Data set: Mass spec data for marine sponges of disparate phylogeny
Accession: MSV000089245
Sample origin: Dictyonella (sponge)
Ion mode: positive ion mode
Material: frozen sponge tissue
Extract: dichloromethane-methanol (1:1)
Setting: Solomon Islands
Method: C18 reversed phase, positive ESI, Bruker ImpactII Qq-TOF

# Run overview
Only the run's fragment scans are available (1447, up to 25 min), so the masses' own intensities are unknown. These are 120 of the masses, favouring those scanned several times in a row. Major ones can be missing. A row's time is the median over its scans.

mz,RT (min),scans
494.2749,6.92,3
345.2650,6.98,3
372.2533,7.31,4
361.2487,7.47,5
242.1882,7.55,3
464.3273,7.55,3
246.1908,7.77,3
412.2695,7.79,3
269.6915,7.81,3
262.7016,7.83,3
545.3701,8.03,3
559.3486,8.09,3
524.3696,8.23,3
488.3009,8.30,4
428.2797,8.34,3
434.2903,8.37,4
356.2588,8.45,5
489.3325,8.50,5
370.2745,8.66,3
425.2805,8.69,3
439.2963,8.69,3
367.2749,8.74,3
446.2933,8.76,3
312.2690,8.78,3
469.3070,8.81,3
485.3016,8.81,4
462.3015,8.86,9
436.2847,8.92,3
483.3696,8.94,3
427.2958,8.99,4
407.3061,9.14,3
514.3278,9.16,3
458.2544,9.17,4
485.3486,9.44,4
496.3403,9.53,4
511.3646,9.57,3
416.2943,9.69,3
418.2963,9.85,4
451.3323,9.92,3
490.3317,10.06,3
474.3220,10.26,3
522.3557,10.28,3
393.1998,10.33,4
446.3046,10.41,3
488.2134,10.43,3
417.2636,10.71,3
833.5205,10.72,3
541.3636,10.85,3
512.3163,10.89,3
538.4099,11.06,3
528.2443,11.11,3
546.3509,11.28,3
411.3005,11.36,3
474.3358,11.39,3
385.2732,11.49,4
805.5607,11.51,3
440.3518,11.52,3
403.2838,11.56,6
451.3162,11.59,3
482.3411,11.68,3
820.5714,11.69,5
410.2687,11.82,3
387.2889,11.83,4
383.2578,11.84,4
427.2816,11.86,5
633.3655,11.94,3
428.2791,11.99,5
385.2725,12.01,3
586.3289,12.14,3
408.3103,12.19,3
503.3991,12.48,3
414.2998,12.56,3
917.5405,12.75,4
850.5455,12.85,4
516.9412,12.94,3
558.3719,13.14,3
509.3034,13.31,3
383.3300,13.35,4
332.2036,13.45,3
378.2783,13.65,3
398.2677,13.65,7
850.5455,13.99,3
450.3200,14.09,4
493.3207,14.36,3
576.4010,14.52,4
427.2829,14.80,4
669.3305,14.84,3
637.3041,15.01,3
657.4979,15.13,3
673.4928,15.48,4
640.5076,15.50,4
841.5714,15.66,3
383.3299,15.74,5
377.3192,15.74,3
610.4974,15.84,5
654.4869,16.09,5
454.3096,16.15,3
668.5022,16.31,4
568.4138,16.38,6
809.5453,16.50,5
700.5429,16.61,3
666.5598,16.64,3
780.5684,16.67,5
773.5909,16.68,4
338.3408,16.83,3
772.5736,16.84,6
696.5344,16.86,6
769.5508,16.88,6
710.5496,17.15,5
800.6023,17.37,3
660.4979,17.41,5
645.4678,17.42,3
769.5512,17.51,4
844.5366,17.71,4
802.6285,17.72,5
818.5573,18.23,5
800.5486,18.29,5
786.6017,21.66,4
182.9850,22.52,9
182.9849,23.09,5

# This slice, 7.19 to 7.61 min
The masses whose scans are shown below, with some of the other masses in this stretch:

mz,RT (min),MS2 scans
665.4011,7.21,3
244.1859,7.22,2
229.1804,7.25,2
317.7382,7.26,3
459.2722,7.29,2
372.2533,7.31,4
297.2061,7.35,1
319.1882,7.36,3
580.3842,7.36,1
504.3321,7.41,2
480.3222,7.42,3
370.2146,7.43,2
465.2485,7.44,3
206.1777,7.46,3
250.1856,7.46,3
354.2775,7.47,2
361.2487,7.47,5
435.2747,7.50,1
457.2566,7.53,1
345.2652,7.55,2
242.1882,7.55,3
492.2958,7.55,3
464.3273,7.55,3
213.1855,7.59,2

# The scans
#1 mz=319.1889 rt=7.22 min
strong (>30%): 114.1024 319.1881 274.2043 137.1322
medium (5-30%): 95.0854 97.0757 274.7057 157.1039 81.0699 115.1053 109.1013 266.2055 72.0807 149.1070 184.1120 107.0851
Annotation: Small ions: 109.1013 C8H13+, 107.0851 C8H11+, 97.0757 C5H9N2+, 95.0854 C7H11+, 81.0699 C6H9+, 72.0807 C4H10N+.

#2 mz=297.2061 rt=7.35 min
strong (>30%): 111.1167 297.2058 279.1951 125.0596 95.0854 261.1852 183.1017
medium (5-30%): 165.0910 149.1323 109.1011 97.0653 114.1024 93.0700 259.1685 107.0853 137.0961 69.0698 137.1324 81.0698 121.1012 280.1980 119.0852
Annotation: The ion is C17H29O4+.
Peaks:
69.0698 C5H9+
81.0698 C6H9+
93.0700 C7H9+
95.0854 C7H11+
97.0653 C6H9O+
107.0853 C8H11+
109.1011 C8H13+
111.1167 C8H15+
119.0852 C9H11+
121.1012 C9H13+
125.0596 C7H9O2+
137.0961 C9H13O+
149.1323 C11H17+
165.0910 C10H13O2+
183.1017 C10H15O3+
261.1852 C17H25O2+ (loss of 2 H2O)
279.1951 C17H27O3+ (loss of H2O)
297.2058 C17H29O4+ (precursor)

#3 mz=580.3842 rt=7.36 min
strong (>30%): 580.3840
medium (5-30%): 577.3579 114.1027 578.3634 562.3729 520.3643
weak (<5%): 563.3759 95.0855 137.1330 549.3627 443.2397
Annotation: Level 4: C32H53NO8 | [M+H]+.
Peaks:
95.0855 C7H11+
520.3643 C30H50NO6+ (loss of C2H4O2)
562.3729 C32H52NO7+ (loss of H2O)
580.3840 C32H54NO8+ (precursor)

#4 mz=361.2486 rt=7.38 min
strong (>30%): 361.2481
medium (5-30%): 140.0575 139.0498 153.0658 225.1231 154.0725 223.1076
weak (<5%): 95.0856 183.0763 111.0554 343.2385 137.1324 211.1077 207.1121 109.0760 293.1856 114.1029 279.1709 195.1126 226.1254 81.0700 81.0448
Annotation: C21H33N2O3+; most likely C21H32N2O3 as [M+H]+. No structure assigned.
Peaks:
81.0448 C4H5N2+
81.0700 C6H9+
95.0856 C7H11+
109.0760 C6H9N2+
111.0554 C5H7N2O+
139.0498 C6H7N2O2+
153.0658 C7H9N2O2+
183.0763 C8H11N2O3+
195.1126 C10H15N2O2+
207.1121 C11H15N2O2+
211.1077 C10H15N2O3+
223.1076 C11H15N2O3+
225.1231 C11H17N2O3+
279.1709 C15H23N2O3+ (loss of C6H10)
293.1856 C16H25N2O3+ (loss of C5H8)
343.2385 C21H31N2O2+ (loss of H2O)
361.2481 C21H33N2O3+ (precursor)

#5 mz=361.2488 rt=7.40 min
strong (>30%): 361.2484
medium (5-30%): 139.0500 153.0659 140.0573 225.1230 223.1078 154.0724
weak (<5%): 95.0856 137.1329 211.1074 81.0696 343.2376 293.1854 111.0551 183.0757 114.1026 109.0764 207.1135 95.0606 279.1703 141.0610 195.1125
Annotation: C21H33N2O3+; most likely C21H32N2O3 as [M+H]+. No structure assigned.
Peaks:
81.0696 C6H9+
95.0606 C5H7N2+
95.0856 C7H11+
109.0764 C6H9N2+
111.0551 C5H7N2O+
139.0500 C6H7N2O2+
153.0659 C7H9N2O2+
183.0757 C8H11N2O3+
195.1125 C10H15N2O2+
207.1135 C11H15N2O2+
211.1074 C10H15N2O3+
223.1078 C11H15N2O3+
225.1230 C11H17N2O3+
279.1703 C15H23N2O3+ (loss of C6H10)
293.1854 C16H25N2O3+ (loss of C5H8)
343.2376 C21H31N2O2+ (loss of H2O)
361.2484 C21H33N2O3+ (precursor)

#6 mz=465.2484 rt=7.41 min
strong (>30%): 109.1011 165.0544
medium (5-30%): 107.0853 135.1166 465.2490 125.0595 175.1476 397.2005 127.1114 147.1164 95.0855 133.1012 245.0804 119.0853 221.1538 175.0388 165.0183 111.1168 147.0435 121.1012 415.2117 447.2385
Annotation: Best ion formula, uncertain: C25H37O8+.
Peaks:
95.0855 C7H11+
107.0853 C8H11+
109.1011 C8H13+
111.1168 C8H15+
119.0853 C9H11+
121.1012 C9H13+
125.0595 C7H9O2+
127.1114 C8H15O+
133.1012 C10H13+
135.1166 C10H15+
147.0435 C9H7O2+
147.1164 C11H15+
165.0183 C8H5O4+
165.0544 C9H9O3+
175.0388 C10H7O3+
175.1476 C13H19+
221.1538 C14H21O2+
245.0804 C14H13O4+
397.2005 C24H29O5+
415.2117 C24H31O6+
447.2385 C25H35O7+ (loss of H2O)
465.2490 C25H37O8+ (precursor)

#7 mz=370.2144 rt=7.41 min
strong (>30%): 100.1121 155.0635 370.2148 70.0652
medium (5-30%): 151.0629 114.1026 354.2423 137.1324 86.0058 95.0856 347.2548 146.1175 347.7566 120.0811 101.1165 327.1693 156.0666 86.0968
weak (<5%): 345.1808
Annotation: Small ions: 120.0811 C8H10N+, 100.1121 C6H14N+, 95.0856 C7H11+, 86.0968 C5H12N+, 70.0652 C4H8N+. Commonly read as 70.0652 (proline immonium), though other structures fit. Tentative formulas, best first: C18H32N3O3S+ 0.10.

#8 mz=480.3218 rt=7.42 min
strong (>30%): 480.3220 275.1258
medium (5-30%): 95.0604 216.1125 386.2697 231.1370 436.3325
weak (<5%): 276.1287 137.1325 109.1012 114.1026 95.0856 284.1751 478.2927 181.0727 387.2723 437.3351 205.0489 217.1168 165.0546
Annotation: Best ion formula, uncertain: C29H42N3O3+.
Peaks:
95.0604 C5H7N2+
95.0856 C7H11+
109.1012 C8H13+
114.1026 C5H12N3+
165.0546 C9H9O3+
216.1125 C12H14N3O+
231.1370 C15H19O2+
284.1751 C17H22N3O+
386.2697 C24H36NO3+ (loss of C5H6N2)
436.3325 C28H42N3O+ (loss of CO2)
480.3220 C29H42N3O3+ (precursor)

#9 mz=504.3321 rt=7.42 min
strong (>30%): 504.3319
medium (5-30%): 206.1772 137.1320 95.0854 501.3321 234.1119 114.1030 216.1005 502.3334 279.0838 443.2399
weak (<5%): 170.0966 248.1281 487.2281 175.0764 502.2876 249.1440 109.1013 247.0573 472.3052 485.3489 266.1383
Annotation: Precursor loses CH4O to 472.3052. Small ions: 170.0966 C12H12N+, 109.1013 C8H13+, 95.0854 C7H11+.

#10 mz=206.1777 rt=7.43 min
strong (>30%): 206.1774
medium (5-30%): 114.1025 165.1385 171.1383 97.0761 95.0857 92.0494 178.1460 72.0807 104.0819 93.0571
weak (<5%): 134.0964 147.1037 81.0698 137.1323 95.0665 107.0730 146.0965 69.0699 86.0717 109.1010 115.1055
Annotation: Precursor loses C2H4 to 178.1460, C3H9N to 147.1037. Small ions: 165.1385 C10H17N2+, 134.0964 C9H12N+.

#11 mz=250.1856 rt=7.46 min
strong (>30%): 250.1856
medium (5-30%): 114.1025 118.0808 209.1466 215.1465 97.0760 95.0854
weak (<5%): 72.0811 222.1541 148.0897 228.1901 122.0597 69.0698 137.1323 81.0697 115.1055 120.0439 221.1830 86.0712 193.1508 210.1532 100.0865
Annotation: Precursor loses C2H4 to 222.1541. Small ions: 72.0811 C4H10N+.

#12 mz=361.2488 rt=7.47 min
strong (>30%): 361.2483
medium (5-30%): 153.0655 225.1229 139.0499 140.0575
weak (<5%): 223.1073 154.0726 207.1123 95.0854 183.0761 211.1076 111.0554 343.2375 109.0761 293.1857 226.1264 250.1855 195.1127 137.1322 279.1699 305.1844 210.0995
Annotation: C21H33N2O3+; most likely C21H32N2O3 as [M+H]+. No structure assigned.
Peaks:
95.0854 C7H11+
109.0761 C6H9N2+
111.0554 C5H7N2O+
139.0499 C6H7N2O2+
153.0655 C7H9N2O2+
183.0761 C8H11N2O3+
195.1127 C10H15N2O2+
207.1123 C11H15N2O2+
211.1076 C10H15N2O3+
223.1073 C11H15N2O3+
225.1229 C11H17N2O3+
279.1699 C15H23N2O3+ (loss of C6H10)
293.1857 C16H25N2O3+ (loss of C5H8)
305.1844 C17H25N2O3+ (loss of C4H8)
343.2375 C21H31N2O2+ (loss of H2O)
361.2483 C21H33N2O3+ (precursor)

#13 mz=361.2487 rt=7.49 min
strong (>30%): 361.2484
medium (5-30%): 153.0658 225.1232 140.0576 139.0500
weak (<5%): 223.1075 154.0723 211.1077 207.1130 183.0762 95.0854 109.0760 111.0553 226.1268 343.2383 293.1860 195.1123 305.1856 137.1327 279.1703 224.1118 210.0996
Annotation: C21H33N2O3+; most likely C21H32N2O3 as [M+H]+. No structure assigned.
Peaks:
95.0854 C7H11+
109.0760 C6H9N2+
111.0553 C5H7N2O+
139.0500 C6H7N2O2+
153.0658 C7H9N2O2+
183.0762 C8H11N2O3+
195.1123 C10H15N2O2+
207.1130 C11H15N2O2+
211.1077 C10H15N2O3+
223.1075 C11H15N2O3+
225.1232 C11H17N2O3+
279.1703 C15H23N2O3+ (loss of C6H10)
293.1860 C16H25N2O3+ (loss of C5H8)
305.1856 C17H25N2O3+ (loss of C4H8)
343.2383 C21H31N2O2+ (loss of H2O)
361.2484 C21H33N2O3+ (precursor)

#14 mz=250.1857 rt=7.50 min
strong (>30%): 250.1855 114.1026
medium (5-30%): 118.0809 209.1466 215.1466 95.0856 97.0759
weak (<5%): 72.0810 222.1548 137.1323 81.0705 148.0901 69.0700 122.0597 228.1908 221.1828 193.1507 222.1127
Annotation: Precursor loses C2H4 to 222.1548. Small ions: 72.0810 C4H10N+.

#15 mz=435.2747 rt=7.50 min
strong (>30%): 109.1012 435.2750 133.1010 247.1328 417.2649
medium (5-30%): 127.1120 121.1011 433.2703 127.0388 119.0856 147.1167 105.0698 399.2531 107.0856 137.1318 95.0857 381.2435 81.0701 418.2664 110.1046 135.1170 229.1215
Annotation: C25H39O6+; most likely C25H38O6 as [M+H]+. No structure assigned.
Peaks:
81.0701 C6H9+
95.0857 C7H11+
105.0698 C8H9+
107.0856 C8H11+
109.1012 C8H13+
119.0856 C9H11+
121.1011 C9H13+
127.0388 C6H7O3+
127.1120 C8H15O+
133.1010 C10H13+
135.1170 C10H15+
147.1167 C11H15+
229.1215 C15H17O2+
247.1328 C15H19O3+
381.2435 C25H33O3+ (loss of 3 H2O)
399.2531 C25H35O4+ (loss of 2 H2O)
417.2649 C25H37O5+ (loss of H2O)

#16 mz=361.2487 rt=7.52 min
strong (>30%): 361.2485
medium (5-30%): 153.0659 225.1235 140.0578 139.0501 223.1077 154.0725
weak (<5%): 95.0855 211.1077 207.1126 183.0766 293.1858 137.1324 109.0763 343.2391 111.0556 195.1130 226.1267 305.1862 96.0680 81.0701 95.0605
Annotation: C21H33N2O3+; most likely C21H32N2O3 as [M+H]+. No structure assigned.
Peaks:
81.0701 C6H9+
95.0605 C5H7N2+
95.0855 C7H11+
109.0763 C6H9N2+
111.0556 C5H7N2O+
139.0501 C6H7N2O2+
153.0659 C7H9N2O2+
183.0766 C8H11N2O3+
195.1130 C10H15N2O2+
207.1126 C11H15N2O2+
211.1077 C10H15N2O3+
223.1077 C11H15N2O3+
225.1235 C11H17N2O3+
293.1858 C16H25N2O3+ (loss of C5H8)
305.1862 C17H25N2O3+ (loss of C4H8)
343.2391 C21H31N2O2+ (loss of H2O)
361.2485 C21H33N2O3+ (precursor)

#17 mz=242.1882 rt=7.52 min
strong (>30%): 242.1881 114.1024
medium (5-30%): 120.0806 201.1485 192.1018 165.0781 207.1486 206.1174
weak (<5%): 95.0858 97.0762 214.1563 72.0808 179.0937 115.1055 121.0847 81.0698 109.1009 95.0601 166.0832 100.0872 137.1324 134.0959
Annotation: Best ion formula, uncertain: C15H25NNa+. Another ion of the same compound would help confirm this.

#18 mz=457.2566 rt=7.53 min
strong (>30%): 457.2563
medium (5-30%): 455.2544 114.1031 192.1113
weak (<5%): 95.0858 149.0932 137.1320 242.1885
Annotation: Appears at about the same time as scan 15, and together they fit one molecule, C25H38O6, as [M+H]+ there and [M+Na]+ here. Without that clue: Best ion formula, uncertain: C27H37O6+. Another ion of the same compound would help confirm this.
Peaks:
95.0858 C7H11+

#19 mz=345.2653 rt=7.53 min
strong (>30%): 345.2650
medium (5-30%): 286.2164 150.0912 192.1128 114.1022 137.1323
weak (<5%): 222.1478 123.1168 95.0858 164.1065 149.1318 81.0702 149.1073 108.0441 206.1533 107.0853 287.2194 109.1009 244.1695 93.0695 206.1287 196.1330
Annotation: Best ion formula, uncertain: C20H33N4O+.
Peaks:
81.0702 C6H9+
93.0695 C7H9+
95.0858 C7H11+
107.0853 C8H11+
108.0441 C6H6NO+
109.1009 C8H13+
114.1022 C5H12N3+
123.1168 C9H15+
149.1073 C9H13N2+
149.1318 C11H17+
150.0912 C9H12NO+
164.1065 C10H14NO+
192.1128 C10H14N3O+
206.1287 C11H16N3O+
206.1533 C13H20NO+
244.1695 C16H22NO+
286.2164 C19H28NO+ (loss of CH5N3)
345.2650 C20H33N4O+ (precursor)

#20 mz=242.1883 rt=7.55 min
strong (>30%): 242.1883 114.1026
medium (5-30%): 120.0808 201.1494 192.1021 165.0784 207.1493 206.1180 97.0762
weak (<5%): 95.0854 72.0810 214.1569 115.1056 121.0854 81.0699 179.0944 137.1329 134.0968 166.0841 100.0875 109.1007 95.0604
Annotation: Best ion formula, uncertain: C15H25NNa+. Another ion of the same compound would help confirm this.

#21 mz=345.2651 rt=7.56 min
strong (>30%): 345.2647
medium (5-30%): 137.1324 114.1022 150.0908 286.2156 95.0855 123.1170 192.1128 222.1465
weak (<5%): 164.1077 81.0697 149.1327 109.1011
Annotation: Best ion formula, uncertain: C20H33N4O+.
Peaks:
81.0697 C6H9+
95.0855 C7H11+
109.1011 C8H13+
114.1022 C5H12N3+
123.1170 C9H15+
149.1327 C11H17+
150.0908 C9H12NO+
164.1077 C10H14NO+
192.1128 C10H14N3O+
286.2156 C19H28NO+ (loss of CH5N3)
345.2647 C20H33N4O+ (precursor)

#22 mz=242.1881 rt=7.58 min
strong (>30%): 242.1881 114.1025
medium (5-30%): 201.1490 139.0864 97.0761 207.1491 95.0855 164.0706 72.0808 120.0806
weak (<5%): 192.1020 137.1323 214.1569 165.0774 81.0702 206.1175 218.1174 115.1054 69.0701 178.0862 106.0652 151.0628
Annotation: Small ions: 120.0806 C8H10N+, 97.0761 C5H9N2+, 95.0855 C7H11+, 81.0702 C6H9+, 72.0808 C4H10N+.

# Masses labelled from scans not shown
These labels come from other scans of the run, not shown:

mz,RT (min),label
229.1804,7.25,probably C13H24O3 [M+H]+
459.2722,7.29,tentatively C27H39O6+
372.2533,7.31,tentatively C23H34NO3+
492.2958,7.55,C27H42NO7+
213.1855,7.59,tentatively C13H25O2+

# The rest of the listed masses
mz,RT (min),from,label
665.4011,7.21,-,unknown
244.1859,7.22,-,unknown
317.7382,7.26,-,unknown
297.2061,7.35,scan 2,C17H29O4+
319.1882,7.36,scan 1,unknown
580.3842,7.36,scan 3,probably C32H53NO8 [M+H]+
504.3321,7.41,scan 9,unknown
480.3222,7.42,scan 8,tentatively C29H42N3O3+
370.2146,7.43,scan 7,unknown
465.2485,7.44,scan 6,tentatively C25H37O8+
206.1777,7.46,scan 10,unknown
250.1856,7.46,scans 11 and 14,unknown
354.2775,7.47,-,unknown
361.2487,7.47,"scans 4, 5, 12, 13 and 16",probably C21H32N2O3 [M+H]+
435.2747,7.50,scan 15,probably C25H38O6 [M+H]+
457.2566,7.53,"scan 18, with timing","tentatively C27H37O6+, though it may just be [M+Na]+ of the molecule that gives 435.2747 (C25H38O6)"
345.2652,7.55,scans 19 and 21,tentatively C20H33N4O+
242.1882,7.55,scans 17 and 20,tentatively C15H25NNa+
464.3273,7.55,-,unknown